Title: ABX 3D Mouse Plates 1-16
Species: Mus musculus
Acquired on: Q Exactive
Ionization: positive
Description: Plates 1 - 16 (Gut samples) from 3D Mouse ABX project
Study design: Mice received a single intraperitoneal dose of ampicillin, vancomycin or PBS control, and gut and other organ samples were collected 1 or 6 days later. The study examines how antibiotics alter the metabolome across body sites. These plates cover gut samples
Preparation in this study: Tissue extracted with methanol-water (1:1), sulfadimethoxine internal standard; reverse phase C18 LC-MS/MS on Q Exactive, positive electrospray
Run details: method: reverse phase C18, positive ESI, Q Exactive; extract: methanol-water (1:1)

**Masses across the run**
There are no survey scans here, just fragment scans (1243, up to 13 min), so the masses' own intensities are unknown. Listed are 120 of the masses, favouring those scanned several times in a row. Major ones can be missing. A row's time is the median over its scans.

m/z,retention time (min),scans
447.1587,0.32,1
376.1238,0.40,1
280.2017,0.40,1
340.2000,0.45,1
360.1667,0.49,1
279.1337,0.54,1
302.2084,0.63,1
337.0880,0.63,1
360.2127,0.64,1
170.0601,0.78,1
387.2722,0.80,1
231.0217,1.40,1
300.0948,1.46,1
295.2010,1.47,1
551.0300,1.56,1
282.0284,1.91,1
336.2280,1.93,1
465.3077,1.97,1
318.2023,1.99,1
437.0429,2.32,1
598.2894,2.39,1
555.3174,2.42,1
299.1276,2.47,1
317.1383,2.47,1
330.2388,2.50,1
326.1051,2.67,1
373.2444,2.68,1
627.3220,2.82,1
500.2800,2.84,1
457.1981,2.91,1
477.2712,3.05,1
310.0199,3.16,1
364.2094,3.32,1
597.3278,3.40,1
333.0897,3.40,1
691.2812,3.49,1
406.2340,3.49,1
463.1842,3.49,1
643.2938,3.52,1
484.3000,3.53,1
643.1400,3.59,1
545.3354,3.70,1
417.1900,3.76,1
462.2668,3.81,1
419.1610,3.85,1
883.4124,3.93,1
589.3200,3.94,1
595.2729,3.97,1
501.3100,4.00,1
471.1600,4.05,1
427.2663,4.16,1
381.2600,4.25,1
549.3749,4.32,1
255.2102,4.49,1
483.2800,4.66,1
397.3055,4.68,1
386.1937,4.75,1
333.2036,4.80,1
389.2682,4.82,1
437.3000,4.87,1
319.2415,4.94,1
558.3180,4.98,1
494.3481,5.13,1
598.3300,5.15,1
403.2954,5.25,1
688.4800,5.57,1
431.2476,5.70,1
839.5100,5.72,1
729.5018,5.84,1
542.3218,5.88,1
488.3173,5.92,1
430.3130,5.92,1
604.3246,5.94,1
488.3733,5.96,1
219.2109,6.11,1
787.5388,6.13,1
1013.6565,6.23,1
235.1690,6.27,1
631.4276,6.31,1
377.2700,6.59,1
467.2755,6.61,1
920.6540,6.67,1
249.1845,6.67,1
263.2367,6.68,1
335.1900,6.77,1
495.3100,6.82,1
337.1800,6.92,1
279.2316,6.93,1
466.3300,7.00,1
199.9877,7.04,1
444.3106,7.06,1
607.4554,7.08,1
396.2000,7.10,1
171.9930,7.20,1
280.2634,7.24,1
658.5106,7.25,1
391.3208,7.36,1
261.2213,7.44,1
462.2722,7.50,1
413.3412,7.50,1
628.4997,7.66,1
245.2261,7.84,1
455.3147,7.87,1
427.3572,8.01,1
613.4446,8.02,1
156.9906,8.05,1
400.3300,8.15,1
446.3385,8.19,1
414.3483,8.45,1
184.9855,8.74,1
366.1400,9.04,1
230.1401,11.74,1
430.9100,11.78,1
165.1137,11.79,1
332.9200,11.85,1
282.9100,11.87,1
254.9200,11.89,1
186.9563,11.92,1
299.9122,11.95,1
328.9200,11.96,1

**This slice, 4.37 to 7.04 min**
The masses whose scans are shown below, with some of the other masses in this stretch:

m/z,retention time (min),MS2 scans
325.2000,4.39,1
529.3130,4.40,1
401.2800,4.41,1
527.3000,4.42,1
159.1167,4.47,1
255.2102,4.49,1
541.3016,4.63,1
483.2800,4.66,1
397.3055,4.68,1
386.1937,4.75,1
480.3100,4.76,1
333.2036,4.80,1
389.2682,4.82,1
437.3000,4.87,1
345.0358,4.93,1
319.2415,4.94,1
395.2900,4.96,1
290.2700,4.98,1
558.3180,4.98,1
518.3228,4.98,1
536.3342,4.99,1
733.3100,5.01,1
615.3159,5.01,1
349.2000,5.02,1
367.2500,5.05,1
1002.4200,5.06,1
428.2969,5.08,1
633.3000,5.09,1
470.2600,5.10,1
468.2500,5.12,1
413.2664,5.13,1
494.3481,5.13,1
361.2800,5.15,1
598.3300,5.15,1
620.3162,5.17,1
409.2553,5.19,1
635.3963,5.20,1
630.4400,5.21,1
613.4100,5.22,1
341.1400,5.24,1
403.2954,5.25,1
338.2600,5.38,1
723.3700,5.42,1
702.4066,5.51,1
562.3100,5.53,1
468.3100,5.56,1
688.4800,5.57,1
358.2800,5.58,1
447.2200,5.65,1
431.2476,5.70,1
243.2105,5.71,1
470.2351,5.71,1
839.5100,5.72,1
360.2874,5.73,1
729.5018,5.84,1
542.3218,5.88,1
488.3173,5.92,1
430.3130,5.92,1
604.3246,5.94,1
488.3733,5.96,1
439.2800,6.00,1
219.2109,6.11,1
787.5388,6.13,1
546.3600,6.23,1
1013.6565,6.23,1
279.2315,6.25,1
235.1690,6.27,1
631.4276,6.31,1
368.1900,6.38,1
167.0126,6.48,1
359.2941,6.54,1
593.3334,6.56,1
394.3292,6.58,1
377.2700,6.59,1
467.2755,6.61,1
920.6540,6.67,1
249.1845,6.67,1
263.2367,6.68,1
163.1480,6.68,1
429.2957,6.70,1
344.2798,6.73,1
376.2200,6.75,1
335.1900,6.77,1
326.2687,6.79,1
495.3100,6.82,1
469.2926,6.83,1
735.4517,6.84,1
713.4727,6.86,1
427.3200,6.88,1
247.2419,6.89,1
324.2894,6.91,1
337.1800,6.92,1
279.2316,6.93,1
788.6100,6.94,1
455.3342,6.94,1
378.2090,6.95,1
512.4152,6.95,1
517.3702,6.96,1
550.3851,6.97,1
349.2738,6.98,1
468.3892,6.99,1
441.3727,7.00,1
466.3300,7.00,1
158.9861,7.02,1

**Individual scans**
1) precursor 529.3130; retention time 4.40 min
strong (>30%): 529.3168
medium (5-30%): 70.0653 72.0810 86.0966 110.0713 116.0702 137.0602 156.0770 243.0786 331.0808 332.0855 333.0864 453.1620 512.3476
Small ions: 116.0702 C5H10NO2+, 110.0713 C5H8N3+, 86.0966 C5H12N+, 72.0810 C4H10N+, 70.0653 C4H8N+. Possible markers: 110.0713 (histidine immonium), 86.0966 (leucine or isoleucine immonium), 70.0653 (proline immonium).

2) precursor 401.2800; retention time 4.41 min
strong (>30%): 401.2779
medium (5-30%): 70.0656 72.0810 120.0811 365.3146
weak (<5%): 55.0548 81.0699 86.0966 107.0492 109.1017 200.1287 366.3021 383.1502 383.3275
Tentative composition C24H37N2O3+.
Chance of each structure for C24H33NO3 [M+NH4]+:
  Denaverine, CCC(CC)COC(C(=O)OCCN(C)C)(c1ccccc1)c1ccccc1 0.22
  other 0.78
Peaks:
  55.0548: C4H7+
  70.0656: C4H8N+
  72.0810: C4H10N+
  81.0699: C6H9+
  86.0966: C5H12N+
  107.0492: C7H7O+
  109.1017: C8H13+
  120.0811: C8H10N+
  200.1287: C10H18NO3+
  401.2779: C24H37N2O3+ (precursor)

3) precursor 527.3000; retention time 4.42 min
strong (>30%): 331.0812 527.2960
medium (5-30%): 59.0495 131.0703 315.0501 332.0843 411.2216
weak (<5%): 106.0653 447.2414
Tentative composition C31H43O7+.
Chance of each structure for C31H42O7 [M+H]+:
  CCCCCCCCCCCCCCOc1c(OC)cc2oc(-c3ccc(O)c(O)c3)cc(=O)c2c1OC 0.07
  CCCCCCCCCCCCCCOc1c(OC)c(OC)cc2oc(-c3ccc(O)c(O)c3)cc(=O)c12 0.06
  other 0.87
Peaks:
  59.0495: C3H7O+
  131.0703: C6H11O3+
  315.0501: C16H11O7+
  331.0812: C17H15O7+
  527.2960: C31H43O7+ (precursor)

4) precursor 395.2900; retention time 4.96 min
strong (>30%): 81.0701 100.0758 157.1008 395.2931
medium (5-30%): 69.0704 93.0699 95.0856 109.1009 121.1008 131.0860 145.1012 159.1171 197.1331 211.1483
Tentative composition C22H39N2O4+. This scan alone may not settle the call.
Peaks:
  69.0704: C5H9+
  81.0701: C6H9+
  93.0699: C7H9+
  95.0856: C7H11+
  100.0758: C5H10NO+
  109.1009: C8H13+
  121.1008: C9H13+
  131.0860: C10H11+
  145.1012: C11H13+
  157.1008: C12H13+
  159.1171: C12H15+
  197.1331: C15H17+
  211.1483: C16H19+
  395.2931: C22H39N2O4+ (precursor)

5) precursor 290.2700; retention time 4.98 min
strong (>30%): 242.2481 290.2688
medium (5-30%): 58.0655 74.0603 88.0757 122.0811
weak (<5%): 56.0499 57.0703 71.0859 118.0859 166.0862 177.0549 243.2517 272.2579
Likely formula C16H35NO3 ([M+H]+, ion C16H36NO3+).
Chance of each structure for C16H35NO3 [M+H]+:
  N,N-bis(2-hydroxyethyl)dodecan-1-amine oxide, CCCCCCCCCCCC[N+]([O-])(CCO)CCO 0.49
  other 0.51
Peaks:
  56.0499: C3H6N+
  57.0703: C4H9+
  58.0655: C3H8N+
  71.0859: C5H11+
  74.0603: C3H8NO+
  88.0757: C4H10NO+
  118.0859: C5H12NO2+
  122.0811: C4H12NO3+
  242.2481: C15H32NO+
  272.2579: C16H34NO2+
  290.2688: C16H36NO3+ (precursor)

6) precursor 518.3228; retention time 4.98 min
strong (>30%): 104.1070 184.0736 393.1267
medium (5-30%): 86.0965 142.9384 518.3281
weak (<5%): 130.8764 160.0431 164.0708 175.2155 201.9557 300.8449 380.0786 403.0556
Tentative composition C24H50NNaO7P+. This ion alone may not settle the call.
Peaks:
  86.0965: C5H12N+
  104.1070: C5H14NO+
  164.0708: C9H10NO2+
  518.3281: C24H50NNaO7P+ (precursor)

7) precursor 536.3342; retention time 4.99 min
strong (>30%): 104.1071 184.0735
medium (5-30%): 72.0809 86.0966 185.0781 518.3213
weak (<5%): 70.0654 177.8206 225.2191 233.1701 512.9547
A weak lead: LPC 18:2;O, C26H50NO8P, [M+H]+.
Peaks:
  72.0809: C4H10N+
  86.0966: C5H12N+
  104.1071: C5H14NO+
  184.0735: C5H15NO4P+

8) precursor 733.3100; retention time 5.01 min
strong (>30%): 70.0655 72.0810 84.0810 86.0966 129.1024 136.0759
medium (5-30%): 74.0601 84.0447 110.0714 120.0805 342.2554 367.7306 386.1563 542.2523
Ranked ion formulas (unconfirmed): C26H49N6O18+ 0.24. Small ions: 136.0759 C8H10NO+, 129.1024 C6H13N2O+, 120.0805 C8H10N+, 110.0714 C5H8N3+, 86.0966 C5H12N+, 84.0810 C5H10N+, 84.0447 C4H6NO+, 74.0601 C3H8NO+, 72.0810 C4H10N+, 70.0655 C4H8N+. Possible markers: 136.0759 (tyrosine immonium), 120.0805 (phenylalanine immonium), 86.0966 (leucine or isoleucine immonium).

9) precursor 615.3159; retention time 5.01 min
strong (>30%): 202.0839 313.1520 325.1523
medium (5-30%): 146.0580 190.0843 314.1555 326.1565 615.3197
Likely Urobilinogen, CCC1=C(C)C(Cc2[nH]c(Cc3[nH]c(CC4NC(=O)C(C)=C4CC)c(C)c3CCC(=O)O)c(CCC(=O)O)c2C)NC1=O (C33H44N4O6, [M+Na]+). Class: Tetrapyrroles and derivatives.
Chance of each structure for C33H44N4O6 [M+Na]+:
  Urobilinogen, CCC1=C(C)C(Cc2[nH]c(Cc3[nH]c(CC4NC(=O)C(C)=C4CC)c(C)c3CCC(=O)O)c(CCC(=O)O)c2C)NC1=O 0.73
  CCC1=C(C)C(Cc2[nH]c(Cc3[nH]c(CC4NC(=O)C(CC)=C4C)c(C)c3CCC(=O)O)c(CCC(=O)O)c2C)NC1=O 0.08
  other 0.19
Peaks:
  146.0580: C7H9NNaO+
  190.0843: C9H13NNaO2+
  202.0839: C10H13NNaO2+
  615.3197: C33H44N4NaO6+ (precursor)

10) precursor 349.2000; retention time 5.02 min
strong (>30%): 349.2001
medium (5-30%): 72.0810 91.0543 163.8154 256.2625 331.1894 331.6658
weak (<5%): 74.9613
Neutral losses: H2O to 331.1894. Small ions: 91.0543 C7H7+, 72.0810 C4H10N+. Possible markers: 91.0543 (benzyl or tropylium).

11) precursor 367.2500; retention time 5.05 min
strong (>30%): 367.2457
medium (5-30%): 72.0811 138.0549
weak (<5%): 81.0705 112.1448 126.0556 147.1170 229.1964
Small ions: 147.1170 C11H15+, 126.0556 C6H8NO2+, 81.0705 C6H9+, 72.0811 C4H10N+.

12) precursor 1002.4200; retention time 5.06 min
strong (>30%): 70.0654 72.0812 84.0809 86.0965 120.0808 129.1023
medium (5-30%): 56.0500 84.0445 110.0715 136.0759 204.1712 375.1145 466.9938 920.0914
Small ions: 136.0759 C8H10NO+, 129.1023 C6H13N2O+, 120.0808 C8H10N+, 86.0965 C5H12N+, 84.0809 C5H10N+, 84.0445 C4H6NO+, 72.0812 C4H10N+, 70.0654 C4H8N+, 56.0500 C3H6N+. Possible markers: 136.0759 (tyrosine immonium), 120.0808 (phenylalanine immonium), 86.0965 (leucine or isoleucine immonium).

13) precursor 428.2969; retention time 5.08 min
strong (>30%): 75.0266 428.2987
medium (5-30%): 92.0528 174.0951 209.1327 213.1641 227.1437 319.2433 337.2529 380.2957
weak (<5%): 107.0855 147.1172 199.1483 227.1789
Tentative composition C27H42NOS+.
Chance of each structure for C27H45NO3S [M+H-2H2O]+:
  CSCCNC(=O)CCC(C)C1CCC2C3C=CC4CC(O)CCC4(C)C3CC(O)C12C (in silico) 0.19
  other 0.81
Peaks:
  75.0266: C3H7S+
  92.0528: C3H10NS+
  107.0855: C8H11+
  147.1172: C11H15+
  174.0951: C8H16NOS+
  199.1483: C15H19+
  209.1327: C16H17+
  213.1641: C16H21+
  227.1437: C16H19O+
  227.1789: C17H23+
  319.2433: C24H31+
  337.2529: C24H33O+
  380.2957: C26H38NO+
  428.2987: C27H42NOS+ (precursor)

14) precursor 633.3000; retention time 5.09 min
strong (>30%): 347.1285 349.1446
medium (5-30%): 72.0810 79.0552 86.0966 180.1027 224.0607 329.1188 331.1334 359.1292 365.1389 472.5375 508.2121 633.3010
Small ions: 86.0966 C5H12N+, 72.0810 C4H10N+. Possible markers: 86.0966 (leucine or isoleucine immonium).

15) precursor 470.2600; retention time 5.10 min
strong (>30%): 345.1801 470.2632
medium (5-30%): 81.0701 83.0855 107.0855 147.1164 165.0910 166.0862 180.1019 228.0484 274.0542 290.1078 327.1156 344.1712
Small ions: 147.1164 C11H15+, 107.0855 C8H11+, 83.0855 C6H11+, 81.0701 C6H9+.

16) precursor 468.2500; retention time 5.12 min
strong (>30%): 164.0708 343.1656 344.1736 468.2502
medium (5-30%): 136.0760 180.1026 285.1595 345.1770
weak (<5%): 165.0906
Ranked ion formulas (unconfirmed): C26H34N3O5+ 0.21. Small ions: 136.0760 C8H10NO+.

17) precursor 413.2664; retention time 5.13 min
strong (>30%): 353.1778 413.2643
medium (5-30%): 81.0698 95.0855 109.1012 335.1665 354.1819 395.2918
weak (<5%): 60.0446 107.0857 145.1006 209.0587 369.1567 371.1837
Likely formula C24H38O4 ([M+Na]+, ion C24H38NaO4+).

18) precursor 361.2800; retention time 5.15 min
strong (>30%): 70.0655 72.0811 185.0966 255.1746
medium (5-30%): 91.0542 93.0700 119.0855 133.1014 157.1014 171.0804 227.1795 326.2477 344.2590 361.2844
Small ions: 157.1014 C12H13+, 133.1014 C10H13+, 119.0855 C9H11+, 93.0700 C7H9+, 91.0542 C7H7+, 72.0811 C4H10N+, 70.0655 C4H8N+. Possible markers: 91.0542 (benzyl or tropylium), 70.0655 (proline immonium).

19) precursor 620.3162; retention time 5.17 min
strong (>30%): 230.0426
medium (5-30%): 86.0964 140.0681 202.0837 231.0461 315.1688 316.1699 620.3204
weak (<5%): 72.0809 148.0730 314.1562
Tentative composition C27H52NNaO11P+. This ion alone may not settle the call.
Peaks:
  72.0809: C4H10N+
  86.0964: C5H12N+
  140.0681: C5H11NNaO2+
  314.1562: C13H25NNaO6+
  315.1688: C14H29NaO4P+
  620.3204: C27H52NNaO11P+ (precursor)

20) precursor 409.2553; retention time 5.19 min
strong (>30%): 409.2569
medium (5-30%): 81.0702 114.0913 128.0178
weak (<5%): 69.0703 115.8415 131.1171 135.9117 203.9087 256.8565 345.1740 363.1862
Tentative composition C21H38NaO6+. This ion alone may not settle the call.

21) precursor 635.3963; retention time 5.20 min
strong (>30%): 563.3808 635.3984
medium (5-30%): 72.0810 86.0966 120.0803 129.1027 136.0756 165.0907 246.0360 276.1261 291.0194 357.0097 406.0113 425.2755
Small ions: 129.1027 C6H13N2O+, 120.0803 C8H10N+, 86.0966 C5H12N+, 72.0810 C4H10N+. Possible markers: 120.0803 (phenylalanine immonium), 86.0966 (leucine or isoleucine immonium).

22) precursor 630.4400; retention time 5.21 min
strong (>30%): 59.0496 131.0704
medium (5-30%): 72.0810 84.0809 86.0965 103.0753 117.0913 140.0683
Tentative composition C30H64NO12+.
Chance of each structure for C30H60O12 [M+NH4]+:
  CC(O)COC(C)COC(C)COC(C)COC(C)COC(C)COC(C)COC(C)COC(C)COC(C)C(=O)O (in silico) 0.07
  CC(O)COC(C)COC(C)COC(C)COC(C)COC(C)COC(C)COC(C)COC(C)COCCC(=O)O 0.04
  other 0.89
Peaks:
  59.0496: C3H7O+
  103.0753: C5H11O2+
  117.0913: C6H13O2+
  131.0704: C6H11O3+

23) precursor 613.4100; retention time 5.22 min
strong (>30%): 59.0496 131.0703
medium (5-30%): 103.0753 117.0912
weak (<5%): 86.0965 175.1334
Small ions: 131.0703 C6H11O3+, 117.0912 C6H13O2+, 59.0496 C3H7O+.

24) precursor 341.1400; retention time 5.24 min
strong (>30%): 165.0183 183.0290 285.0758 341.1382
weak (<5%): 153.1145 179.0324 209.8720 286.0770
[M+H]+ of C20H20O5; best candidate, uncertain: 8-Prenylnaringenin, CC(C)=CCc1c(O)cc(O)c2c1OC(c1ccc(O)cc1)CC2=O.
Chance of each structure for C20H20O5 [M+H]+:
  8-Prenylnaringenin, CC(C)=CCc1c(O)cc(O)c2c1OC(c1ccc(O)cc1)CC2=O 0.51
  6-Prenylnaringenin, CC(C)=CCc1c(O)cc2c(c1O)C(=O)CC(c1ccc(O)cc1)O2 0.21
  other 0.28
Peaks:
  165.0183: C8H5O4+
  183.0290: C8H7O5+
  285.0758: C16H13O5+
  341.1382: C20H21O5+ (precursor)

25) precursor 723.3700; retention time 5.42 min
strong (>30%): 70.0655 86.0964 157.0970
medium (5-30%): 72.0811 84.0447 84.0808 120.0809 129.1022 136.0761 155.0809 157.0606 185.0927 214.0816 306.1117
Ranked ion formulas (unconfirmed): C36H55N2O13+ 0.15. Small ions: 157.0606 C6H9N2O3+, 136.0761 C8H10NO+, 120.0809 C8H10N+, 86.0964 C5H12N+, 84.0808 C5H10N+, 84.0447 C4H6NO+, 72.0811 C4H10N+, 70.0655 C4H8N+. Possible markers: 120.0809 (phenylalanine immonium), 86.0964 (leucine or isoleucine immonium), 84.0808 (lysine or pipecolate immonium).

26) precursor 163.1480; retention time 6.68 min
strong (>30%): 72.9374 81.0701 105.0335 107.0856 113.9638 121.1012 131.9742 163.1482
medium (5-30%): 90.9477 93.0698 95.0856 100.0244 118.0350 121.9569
Ion formula C12H19+; adduct and structure open. Possibly formed in the source. Much of the strong signal is not assigned to this ion.

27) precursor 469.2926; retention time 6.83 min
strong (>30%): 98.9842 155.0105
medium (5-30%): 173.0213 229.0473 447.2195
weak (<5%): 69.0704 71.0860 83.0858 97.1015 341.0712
Lipid LPG O-16:1 (C22H45O8P, [M+H]+); chains and positions are not fixed.
Peaks:
  71.0860: C5H11+
  98.9842: H4O4P+
  155.0105: C3H8O5P+
  173.0213: C3H10O6P+
  229.0473: C6H14O7P+

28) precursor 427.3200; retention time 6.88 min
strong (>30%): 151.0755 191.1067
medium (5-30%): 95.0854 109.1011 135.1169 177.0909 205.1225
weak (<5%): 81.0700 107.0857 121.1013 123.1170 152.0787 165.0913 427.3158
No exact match. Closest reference: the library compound, CC(C)=CCCC(C)=CCCC(C)=CCC=C(C)CCc1cc(O)cc(O)c1O ([M+H]+ 399.2894), shifted by +28.0313 (+C2H4). Likely C28H42O3, observed as [M+H]+. The link is tentative.
Peaks:
  81.0700: C6H9+
  95.0854: C7H11+
  107.0857: C8H11+
  109.1011: C8H13+
  121.1013: C9H13+
  123.1170: C9H15+
  135.1169: C10H15+
  151.0755: C9H11O2+
  165.0913: C10H13O2+
  177.0909: C11H13O2+
  191.1067: C12H15O2+
  205.1225: C13H17O2+

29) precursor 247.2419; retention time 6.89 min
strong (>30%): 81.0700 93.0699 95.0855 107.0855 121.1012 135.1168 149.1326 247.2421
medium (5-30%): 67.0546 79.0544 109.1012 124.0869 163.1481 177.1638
Ion formula C18H31+; adduct and structure open.
Peaks:
  67.0546: C5H7+
  79.0544: C6H7+
  81.0700: C6H9+
  93.0699: C7H9+
  95.0855: C7H11+
  107.0855: C8H11+
  109.1012: C8H13+
  121.1012: C9H13+
  135.1168: C10H15+
  149.1326: C11H17+
  163.1481: C12H19+
  177.1638: C13H21+
  247.2421: C18H31+ (precursor)

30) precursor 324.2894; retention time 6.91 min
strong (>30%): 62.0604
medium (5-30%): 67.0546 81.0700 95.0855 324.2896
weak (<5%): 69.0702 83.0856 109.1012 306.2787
Lipid NAE 18:2 (C20H37NO2, [M+H]+); chains and positions are not fixed.
Peaks:
  62.0604: C2H8NO+
  67.0546: C5H7+
  81.0700: C6H9+
  95.0855: C7H11+
  109.1012: C8H13+
  324.2896: C20H38NO2+ (precursor)

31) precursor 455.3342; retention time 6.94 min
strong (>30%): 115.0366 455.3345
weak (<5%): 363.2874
Ion formula C24H48NaO6+; adduct and structure open.
Peaks:
  115.0366: C3H8NaO3+
  363.2874: C21H40NaO3+
  455.3345: C24H48NaO6+ (precursor)

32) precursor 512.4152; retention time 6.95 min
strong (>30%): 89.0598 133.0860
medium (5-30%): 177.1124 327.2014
Likely formula C26H54O8 ([M+NH4]+, ion C26H58NO8+).
Peaks:
  89.0598: C4H9O2+
  133.0860: C6H13O3+
  177.1124: C8H17O4+
  327.2014: C14H31O8+

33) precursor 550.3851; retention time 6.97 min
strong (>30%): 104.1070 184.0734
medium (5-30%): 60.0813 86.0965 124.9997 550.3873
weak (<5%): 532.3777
Fragments are those of a lysophosphatidylcholine. Mass fits LPC 20:1, C28H56NO7P, as [M+H]+.
Peaks:
  60.0813: C3H10N+
  86.0965: C5H12N+
  104.1070: C5H14NO+
  124.9997: C2H6O4P+
  184.0734: C5H15NO4P+
  550.3873: C28H57NO7P+ (precursor)

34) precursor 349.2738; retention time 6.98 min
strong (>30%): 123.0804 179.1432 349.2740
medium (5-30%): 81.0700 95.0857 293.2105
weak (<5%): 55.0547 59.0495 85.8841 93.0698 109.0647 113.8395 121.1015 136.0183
Ion formula C22H37O3+; adduct and structure open.
Peaks:
  55.0547: C4H7+
  59.0495: C3H7O+
  81.0700: C6H9+
  93.0698: C7H9+
  95.0857: C7H11+
  109.0647: C7H9O+
  121.1015: C9H13+
  123.0804: C8H11O+
  179.1432: C12H19O+
  293.2105: C18H29O3+
  349.2740: C22H37O3+ (precursor)

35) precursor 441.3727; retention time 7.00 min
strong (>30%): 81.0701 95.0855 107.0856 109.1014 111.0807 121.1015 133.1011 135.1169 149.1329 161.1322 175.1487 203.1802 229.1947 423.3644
Ion formula C30H49O2+; adduct and structure open. Class: Prenol lipids.
Peaks:
  81.0701: C6H9+
  95.0855: C7H11+
  107.0856: C8H11+
  109.1014: C8H13+
  111.0807: C7H11O+
  121.1015: C9H13+
  133.1011: C10H13+
  135.1169: C10H15+
  149.1329: C11H17+
  161.1322: C12H17+
  175.1487: C13H19+
  203.1802: C15H23+
  229.1947: C17H25+
  423.3644: C30H47O+

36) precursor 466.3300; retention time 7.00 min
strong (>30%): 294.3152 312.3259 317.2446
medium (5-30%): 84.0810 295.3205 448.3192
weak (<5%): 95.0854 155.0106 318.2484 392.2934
Likely formula C23H48NO6P ([M+H]+, ion C23H49NO6P+). Class: Glycerophospholipids.
Peaks:
  84.0810: C5H10N+
  155.0106: C3H8O5P+
  294.3152: C20H40N+
  312.3259: C20H42NO+
  448.3192: C23H47NO5P+

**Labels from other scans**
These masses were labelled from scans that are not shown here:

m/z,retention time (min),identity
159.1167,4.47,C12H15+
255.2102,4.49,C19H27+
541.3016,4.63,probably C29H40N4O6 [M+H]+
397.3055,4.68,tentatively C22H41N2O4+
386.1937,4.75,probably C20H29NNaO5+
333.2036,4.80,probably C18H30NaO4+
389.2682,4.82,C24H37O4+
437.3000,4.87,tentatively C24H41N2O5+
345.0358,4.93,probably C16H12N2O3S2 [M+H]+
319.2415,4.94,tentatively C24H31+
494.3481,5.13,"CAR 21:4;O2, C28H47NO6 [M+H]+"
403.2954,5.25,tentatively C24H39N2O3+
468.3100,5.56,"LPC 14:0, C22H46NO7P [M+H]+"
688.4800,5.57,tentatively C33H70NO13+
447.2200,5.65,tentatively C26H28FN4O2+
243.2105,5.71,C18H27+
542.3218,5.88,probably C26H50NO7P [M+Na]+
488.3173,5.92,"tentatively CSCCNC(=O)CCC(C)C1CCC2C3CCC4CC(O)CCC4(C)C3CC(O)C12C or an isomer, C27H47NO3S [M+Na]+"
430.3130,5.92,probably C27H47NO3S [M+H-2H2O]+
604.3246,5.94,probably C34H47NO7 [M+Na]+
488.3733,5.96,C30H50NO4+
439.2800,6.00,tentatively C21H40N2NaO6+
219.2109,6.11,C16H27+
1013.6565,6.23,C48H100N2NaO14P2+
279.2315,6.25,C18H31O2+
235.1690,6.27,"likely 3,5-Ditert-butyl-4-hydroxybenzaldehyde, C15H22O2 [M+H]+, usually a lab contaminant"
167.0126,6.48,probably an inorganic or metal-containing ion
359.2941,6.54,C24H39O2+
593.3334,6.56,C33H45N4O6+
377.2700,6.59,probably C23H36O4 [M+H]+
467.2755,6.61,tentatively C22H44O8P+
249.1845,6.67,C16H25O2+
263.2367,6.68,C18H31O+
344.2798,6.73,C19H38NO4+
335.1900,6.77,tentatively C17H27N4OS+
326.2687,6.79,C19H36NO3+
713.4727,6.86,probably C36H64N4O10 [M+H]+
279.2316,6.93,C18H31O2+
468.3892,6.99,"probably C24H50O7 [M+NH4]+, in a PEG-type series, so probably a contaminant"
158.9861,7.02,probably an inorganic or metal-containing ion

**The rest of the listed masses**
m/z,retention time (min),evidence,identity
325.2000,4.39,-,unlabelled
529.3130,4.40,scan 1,unlabelled
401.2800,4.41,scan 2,tentatively C24H37N2O3+
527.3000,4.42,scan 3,tentatively C31H43O7+
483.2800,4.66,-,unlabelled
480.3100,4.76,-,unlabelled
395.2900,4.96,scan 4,tentatively C22H39N2O4+
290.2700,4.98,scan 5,probably C16H35NO3 [M+H]+
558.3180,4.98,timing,probably [M+Na]+ of the molecule that gives 536.3342 (tentatively LPC 18:2;O)
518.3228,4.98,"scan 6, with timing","tentatively C24H50NNaO7P+, though it may just be [M+H-H2O]+ of the molecule that gives 536.3342 (tentatively LPC 18:2;O)"
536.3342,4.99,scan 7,"tentatively LPC 18:2;O, C26H50NO8P [M+H]+"
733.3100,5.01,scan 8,unlabelled
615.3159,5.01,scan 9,"likely Urobilinogen, C33H44N4O6 [M+Na]+"
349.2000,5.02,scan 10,unlabelled
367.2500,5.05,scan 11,unlabelled
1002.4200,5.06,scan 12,unlabelled
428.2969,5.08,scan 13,tentatively C27H42NOS+
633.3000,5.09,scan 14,unlabelled
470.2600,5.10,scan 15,unlabelled
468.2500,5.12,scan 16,unlabelled
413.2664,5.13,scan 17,probably C24H38O4 [M+Na]+
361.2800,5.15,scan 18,unlabelled
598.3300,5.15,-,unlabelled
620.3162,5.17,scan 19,tentatively C27H52NNaO11P+
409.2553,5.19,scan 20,tentatively C21H38NaO6+
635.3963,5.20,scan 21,unlabelled
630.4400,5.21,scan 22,tentatively C30H64NO12+
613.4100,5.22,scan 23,unlabelled
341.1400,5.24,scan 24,"tentatively 8-Prenylnaringenin, C20H20O5 [M+H]+"
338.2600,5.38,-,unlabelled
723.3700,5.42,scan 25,unlabelled
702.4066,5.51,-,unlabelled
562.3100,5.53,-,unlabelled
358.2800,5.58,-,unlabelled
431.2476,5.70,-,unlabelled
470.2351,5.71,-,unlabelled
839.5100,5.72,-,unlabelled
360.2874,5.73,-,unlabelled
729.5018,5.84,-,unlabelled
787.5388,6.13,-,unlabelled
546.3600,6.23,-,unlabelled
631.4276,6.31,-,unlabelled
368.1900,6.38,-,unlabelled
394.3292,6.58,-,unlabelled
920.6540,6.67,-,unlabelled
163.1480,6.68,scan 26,probably C12H19+ (the spectrum may be mixed)
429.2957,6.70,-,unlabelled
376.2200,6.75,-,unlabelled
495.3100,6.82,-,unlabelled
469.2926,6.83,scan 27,"LPG O-16:1, C22H45O8P [M+H]+"
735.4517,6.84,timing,probably [M+Na]+ of the molecule that gives 713.4727 (C36H64N4O10)
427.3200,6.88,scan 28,probably C28H42O3 [M+H]+
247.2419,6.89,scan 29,C18H31+
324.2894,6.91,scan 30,"NAE 18:2, C20H37NO2 [M+H]+"
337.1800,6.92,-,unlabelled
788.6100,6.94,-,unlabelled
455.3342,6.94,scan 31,C24H48NaO6+
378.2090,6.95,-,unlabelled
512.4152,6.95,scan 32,"probably C26H54O8 [M+NH4]+, in a PEG-type series, so probably a contaminant"
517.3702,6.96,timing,"probably [M+Na]+ of the molecule that gives 512.4152 (C26H54O8), in a PEG-type series, so probably a contaminant"
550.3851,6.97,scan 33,"LPC 20:1, C28H56NO7P [M+H]+"
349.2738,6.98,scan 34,C22H37O3+
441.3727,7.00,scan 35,C30H49O2+
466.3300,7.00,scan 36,probably C23H48NO6P [M+H]+

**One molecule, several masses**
- At 4.99 min, 2 masses probably come from one molecule, tentatively LPC 18:2;O (C26H50NO8P): 536.3342 [M+H]+ and 558.3180 [M+Na]+.
- At 6.86 min, 2 masses probably come from one molecule, C36H64N4O10: 713.4727 [M+H]+ and 735.4517 [M+Na]+.
- At 6.95 min, 2 masses probably come from one molecule, C26H54O8, in a PEG-type series, so probably a contaminant: 512.4152 [M+NH4]+ and 517.3702 [M+Na]+.